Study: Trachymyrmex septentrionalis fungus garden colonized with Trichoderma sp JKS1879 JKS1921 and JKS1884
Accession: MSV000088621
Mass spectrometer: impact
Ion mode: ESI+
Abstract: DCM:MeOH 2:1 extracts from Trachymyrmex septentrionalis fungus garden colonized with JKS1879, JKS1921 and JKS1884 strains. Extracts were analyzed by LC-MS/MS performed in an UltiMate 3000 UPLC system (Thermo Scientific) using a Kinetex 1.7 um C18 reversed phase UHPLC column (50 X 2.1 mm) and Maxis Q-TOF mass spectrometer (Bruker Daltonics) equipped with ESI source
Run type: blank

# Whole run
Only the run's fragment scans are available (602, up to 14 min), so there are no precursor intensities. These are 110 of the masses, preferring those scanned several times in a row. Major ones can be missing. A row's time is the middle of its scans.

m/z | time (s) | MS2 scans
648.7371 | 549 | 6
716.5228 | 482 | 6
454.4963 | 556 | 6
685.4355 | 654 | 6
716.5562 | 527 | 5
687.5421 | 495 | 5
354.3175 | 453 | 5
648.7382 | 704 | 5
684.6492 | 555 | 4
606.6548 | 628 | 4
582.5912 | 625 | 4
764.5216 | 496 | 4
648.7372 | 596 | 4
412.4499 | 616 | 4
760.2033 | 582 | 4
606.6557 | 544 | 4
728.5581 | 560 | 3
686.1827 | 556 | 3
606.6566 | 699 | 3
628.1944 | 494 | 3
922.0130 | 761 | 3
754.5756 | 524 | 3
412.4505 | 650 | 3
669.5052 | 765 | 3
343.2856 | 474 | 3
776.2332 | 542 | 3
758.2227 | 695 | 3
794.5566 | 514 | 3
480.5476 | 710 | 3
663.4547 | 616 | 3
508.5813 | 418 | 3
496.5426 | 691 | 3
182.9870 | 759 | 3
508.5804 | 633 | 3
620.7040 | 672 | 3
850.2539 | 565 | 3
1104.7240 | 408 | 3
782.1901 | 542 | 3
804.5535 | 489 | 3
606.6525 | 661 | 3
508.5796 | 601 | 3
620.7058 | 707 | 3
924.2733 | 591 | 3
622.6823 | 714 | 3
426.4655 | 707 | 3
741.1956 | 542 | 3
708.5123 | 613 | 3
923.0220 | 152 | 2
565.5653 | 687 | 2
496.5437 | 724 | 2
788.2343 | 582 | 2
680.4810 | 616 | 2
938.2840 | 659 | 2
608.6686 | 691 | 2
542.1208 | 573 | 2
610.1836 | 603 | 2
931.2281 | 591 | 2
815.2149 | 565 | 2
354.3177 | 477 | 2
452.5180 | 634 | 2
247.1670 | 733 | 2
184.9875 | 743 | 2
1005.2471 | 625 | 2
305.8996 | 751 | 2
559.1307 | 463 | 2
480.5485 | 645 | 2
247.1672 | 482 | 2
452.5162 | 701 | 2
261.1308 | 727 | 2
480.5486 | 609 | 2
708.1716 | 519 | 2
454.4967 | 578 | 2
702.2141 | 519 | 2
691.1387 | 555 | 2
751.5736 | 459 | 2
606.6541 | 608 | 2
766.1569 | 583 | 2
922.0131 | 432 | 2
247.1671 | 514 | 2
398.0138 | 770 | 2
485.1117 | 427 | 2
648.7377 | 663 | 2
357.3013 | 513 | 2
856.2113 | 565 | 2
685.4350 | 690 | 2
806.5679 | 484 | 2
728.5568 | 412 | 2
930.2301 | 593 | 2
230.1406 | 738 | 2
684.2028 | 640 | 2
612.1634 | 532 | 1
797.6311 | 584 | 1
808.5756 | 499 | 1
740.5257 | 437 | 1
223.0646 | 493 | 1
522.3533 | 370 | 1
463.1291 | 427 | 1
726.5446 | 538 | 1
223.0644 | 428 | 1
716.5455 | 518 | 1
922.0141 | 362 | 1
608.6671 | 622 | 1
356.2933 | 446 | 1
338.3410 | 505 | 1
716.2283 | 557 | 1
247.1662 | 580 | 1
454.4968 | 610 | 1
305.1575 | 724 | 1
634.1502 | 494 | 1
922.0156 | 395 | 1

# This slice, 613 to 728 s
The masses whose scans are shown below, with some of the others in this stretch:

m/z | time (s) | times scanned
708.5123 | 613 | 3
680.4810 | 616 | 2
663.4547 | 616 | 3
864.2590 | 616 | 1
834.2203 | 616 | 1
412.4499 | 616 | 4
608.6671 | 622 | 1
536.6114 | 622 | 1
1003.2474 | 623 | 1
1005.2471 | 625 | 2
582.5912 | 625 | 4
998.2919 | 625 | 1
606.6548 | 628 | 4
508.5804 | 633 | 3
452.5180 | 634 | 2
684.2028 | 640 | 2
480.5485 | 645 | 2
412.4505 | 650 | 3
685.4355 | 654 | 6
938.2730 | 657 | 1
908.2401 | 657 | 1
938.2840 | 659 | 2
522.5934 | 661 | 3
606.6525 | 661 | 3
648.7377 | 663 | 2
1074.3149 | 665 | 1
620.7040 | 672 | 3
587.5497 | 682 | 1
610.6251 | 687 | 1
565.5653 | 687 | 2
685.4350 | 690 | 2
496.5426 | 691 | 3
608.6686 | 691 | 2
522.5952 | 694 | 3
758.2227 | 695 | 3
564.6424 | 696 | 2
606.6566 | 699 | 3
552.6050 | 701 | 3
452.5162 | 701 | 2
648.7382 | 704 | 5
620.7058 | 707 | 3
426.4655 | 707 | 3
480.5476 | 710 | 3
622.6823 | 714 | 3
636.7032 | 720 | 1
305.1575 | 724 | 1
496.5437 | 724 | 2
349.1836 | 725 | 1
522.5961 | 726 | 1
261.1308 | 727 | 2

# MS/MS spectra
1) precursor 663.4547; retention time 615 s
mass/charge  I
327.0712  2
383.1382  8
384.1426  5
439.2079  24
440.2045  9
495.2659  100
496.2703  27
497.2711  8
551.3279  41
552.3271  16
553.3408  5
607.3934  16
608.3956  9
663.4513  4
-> Putatively Tris(2,4-di-tert-butylphenyl)phosphate (C42H63O4P, [M+H]+): c1(OP(=O)(Oc2ccc(C(C)(C)C)cc2C(C)(C)C)Oc2ccc(C(C)(C)C)cc2C(C)(C)C)ccc(C(C)(C)C)cc1C(C)(C)C. Compound class: Organic phosphoric acids and derivatives.
Annotated peaks: m/z 663.4513 precursor; m/z 607.3934 C38H56O4P+; m/z 551.3279 C34H48O4P+; m/z 495.2659 C30H40O4P+; m/z 439.2079 C26H32O4P+

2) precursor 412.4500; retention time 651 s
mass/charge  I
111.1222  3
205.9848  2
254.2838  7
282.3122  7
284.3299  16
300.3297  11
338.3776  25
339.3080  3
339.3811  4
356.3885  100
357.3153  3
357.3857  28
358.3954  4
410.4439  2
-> Ion formula probably C27H58NO+. This scan alone may not settle the call.
Annotated peaks: m/z 356.3885 C23H50NO+; m/z 338.3776 C23H48N+; m/z 300.3297 C19H42NO+; m/z 254.2838 C17H36N+

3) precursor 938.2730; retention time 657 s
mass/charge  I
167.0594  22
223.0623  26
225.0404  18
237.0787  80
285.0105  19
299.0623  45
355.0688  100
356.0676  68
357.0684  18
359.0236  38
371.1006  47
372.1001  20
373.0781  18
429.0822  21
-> Reads as siloxane background ion.

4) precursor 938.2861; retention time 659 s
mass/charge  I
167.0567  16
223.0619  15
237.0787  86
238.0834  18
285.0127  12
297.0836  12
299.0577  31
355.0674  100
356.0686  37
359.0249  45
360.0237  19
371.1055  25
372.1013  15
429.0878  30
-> Reads as siloxane background ion.

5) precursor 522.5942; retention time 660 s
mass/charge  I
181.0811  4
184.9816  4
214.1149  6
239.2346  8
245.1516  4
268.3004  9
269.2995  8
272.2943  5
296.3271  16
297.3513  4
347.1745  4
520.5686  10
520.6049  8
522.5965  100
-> Ion formula probably C36H76N+. This scan alone may not settle the call.

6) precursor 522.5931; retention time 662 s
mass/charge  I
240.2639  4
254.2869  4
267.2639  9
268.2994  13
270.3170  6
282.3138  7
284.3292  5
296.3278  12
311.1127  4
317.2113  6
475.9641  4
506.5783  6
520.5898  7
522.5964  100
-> Ion formula probably C36H76N+. This scan alone may not settle the call.

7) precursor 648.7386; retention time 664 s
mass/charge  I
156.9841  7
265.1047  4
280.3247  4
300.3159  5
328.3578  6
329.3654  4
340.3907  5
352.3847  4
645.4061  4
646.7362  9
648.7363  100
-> Ion formula probably C45H94N+. This scan alone may not settle the call.

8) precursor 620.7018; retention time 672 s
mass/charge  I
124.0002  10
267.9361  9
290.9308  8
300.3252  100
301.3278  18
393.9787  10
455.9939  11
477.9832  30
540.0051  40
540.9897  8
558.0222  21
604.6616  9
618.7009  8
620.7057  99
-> Reads as inorganic or metal-containing ion. This scan alone may not settle the call.

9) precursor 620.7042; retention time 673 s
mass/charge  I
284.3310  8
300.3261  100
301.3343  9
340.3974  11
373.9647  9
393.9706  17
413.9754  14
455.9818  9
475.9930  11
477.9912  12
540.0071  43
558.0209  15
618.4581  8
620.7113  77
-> Reads as inorganic or metal-containing ion. This scan alone may not settle the call.

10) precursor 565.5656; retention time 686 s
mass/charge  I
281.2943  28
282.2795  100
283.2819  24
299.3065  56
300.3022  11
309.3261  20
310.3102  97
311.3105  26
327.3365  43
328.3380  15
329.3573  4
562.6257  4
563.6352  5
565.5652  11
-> Likely N-[2-(hexadecanoylamino)ethyl]octadecanamide, CCCCCCCCCCCCCCCCCC(=O)NCCNC(=O)CCCCCCCCCCCCCCC or a close isomer (C36H72N2O2, [M+H]+). Class: Fatty Acyls.
Annotated peaks: m/z 565.5652 precursor; m/z 327.3365 C20H43N2O+; m/z 310.3102 C20H40NO+; m/z 309.3261 C20H41N2+; m/z 299.3065 C18H39N2O+; m/z 282.2795 C18H36NO+

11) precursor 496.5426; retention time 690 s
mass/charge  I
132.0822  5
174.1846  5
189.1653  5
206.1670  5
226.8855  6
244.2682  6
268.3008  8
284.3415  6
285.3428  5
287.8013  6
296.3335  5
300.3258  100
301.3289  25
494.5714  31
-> Composition C33H70NO+; not identified further.
Annotated peaks: m/z 300.3258 C19H42NO+; m/z 296.3335 C20H42N+; m/z 268.3008 C18H38N+

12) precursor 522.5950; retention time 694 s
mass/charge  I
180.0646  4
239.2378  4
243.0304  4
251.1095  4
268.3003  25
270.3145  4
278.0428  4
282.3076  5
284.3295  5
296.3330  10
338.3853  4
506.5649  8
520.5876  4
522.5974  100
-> Ion formula probably C36H76N+.

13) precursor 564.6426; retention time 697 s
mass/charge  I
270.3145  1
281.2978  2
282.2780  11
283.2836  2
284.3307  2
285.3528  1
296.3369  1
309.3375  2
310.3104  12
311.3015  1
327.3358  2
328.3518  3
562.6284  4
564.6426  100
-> Ion formula probably C39H82N+.

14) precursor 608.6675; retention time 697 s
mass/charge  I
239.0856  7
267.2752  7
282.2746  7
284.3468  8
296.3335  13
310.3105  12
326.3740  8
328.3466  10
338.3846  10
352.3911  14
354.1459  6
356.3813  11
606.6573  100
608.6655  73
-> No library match. Candidate ion formulas, none certain: C41H86NO+, score 0.17.

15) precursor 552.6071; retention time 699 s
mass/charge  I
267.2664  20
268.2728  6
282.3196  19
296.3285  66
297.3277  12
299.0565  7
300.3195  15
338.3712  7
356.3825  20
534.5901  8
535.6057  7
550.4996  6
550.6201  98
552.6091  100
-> Ion formula probably C37H78NO+.

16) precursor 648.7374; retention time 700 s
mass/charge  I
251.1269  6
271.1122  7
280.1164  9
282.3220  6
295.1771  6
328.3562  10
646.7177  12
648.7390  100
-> Ion formula probably C45H94N+.

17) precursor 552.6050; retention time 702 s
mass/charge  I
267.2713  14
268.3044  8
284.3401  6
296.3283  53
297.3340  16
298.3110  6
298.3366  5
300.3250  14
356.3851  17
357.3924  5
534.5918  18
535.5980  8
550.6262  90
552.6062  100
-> Ion formula probably C37H78NO+.

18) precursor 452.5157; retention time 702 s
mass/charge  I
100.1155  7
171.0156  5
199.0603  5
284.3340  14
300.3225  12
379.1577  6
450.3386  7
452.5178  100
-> Ion formula probably C31H66N+. This scan alone may not settle the call.

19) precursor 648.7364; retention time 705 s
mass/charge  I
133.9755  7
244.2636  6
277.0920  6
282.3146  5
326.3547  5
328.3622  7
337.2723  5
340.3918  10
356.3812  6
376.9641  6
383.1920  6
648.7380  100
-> Ion formula probably C45H94N+.

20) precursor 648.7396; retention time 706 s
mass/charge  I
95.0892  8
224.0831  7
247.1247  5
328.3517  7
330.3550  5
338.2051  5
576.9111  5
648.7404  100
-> Ion formula probably C45H94N+. This scan alone may not settle the call.

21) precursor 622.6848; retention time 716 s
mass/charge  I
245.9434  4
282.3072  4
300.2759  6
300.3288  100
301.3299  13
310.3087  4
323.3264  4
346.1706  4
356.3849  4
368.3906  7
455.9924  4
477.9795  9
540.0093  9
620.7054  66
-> Ion formula probably C42H88NO+.
Annotated peaks: m/z 368.3906 C24H50NO+; m/z 300.3288 C19H42NO+

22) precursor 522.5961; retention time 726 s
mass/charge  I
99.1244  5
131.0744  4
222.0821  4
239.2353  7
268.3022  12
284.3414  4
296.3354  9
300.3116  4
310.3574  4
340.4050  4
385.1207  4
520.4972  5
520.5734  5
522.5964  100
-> Ion formula probably C36H76N+.

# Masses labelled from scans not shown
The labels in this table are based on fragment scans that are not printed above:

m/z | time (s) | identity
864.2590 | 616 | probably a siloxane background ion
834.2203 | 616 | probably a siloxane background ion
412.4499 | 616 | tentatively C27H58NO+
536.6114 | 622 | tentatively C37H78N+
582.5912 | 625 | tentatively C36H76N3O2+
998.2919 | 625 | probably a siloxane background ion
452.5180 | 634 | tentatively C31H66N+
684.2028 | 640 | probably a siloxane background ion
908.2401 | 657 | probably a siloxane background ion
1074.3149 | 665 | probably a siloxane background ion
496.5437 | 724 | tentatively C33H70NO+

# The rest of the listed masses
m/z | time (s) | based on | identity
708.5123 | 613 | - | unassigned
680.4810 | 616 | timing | probably [M+NH4]+ of the molecule that gives 663.4547 (putatively Tris(2,4-di-tert-butylphenyl)phosphate), usually a lab contaminant
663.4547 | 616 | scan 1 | putatively Tris(2,4-di-tert-butylphenyl)phosphate, C42H63O4P [M+H]+, usually a lab contaminant
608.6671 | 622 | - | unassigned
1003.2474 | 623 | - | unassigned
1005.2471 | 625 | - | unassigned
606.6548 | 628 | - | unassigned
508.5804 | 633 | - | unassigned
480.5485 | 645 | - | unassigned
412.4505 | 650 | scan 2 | tentatively C27H58NO+
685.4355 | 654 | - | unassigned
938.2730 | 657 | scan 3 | probably a siloxane background ion
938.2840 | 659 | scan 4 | probably a siloxane background ion
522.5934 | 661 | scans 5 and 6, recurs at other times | tentatively C36H76N+ (perhaps background, or a peak's tail)
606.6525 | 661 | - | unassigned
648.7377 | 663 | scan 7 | tentatively C45H94N+
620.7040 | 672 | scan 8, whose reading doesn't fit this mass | unassigned
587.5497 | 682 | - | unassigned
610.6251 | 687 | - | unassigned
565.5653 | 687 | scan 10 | likely N-[2-(hexadecanoylamino)ethyl]octadecanamide or an isomer, C36H72N2O2 [M+H]+, usually a lab contaminant
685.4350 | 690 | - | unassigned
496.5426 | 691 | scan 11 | C33H70NO+
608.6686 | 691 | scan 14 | unassigned
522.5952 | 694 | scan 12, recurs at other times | tentatively C36H76N+ (perhaps background, or a peak's tail)
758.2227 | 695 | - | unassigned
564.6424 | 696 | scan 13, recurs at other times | tentatively C39H82N+ (perhaps background, or a peak's tail)
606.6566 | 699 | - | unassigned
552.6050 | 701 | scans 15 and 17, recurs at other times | tentatively C37H78NO+ (perhaps background, or a peak's tail)
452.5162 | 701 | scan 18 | tentatively C31H66N+
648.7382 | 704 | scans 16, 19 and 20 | tentatively C45H94N+
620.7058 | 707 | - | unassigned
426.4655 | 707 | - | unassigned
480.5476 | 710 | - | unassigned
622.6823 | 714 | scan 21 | tentatively C42H88NO+
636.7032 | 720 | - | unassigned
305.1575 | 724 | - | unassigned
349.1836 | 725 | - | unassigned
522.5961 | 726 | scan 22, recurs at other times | tentatively C36H76N+ (perhaps background, or a peak's tail)
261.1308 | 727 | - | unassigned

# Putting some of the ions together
- At 616 s, 2 masses probably come from one molecule, putatively Tris(2,4-di-tert-butylphenyl)phosphate (C42H63O4P), usually a lab contaminant: 663.4547 [M+H]+ and 680.4810 [M+NH4]+.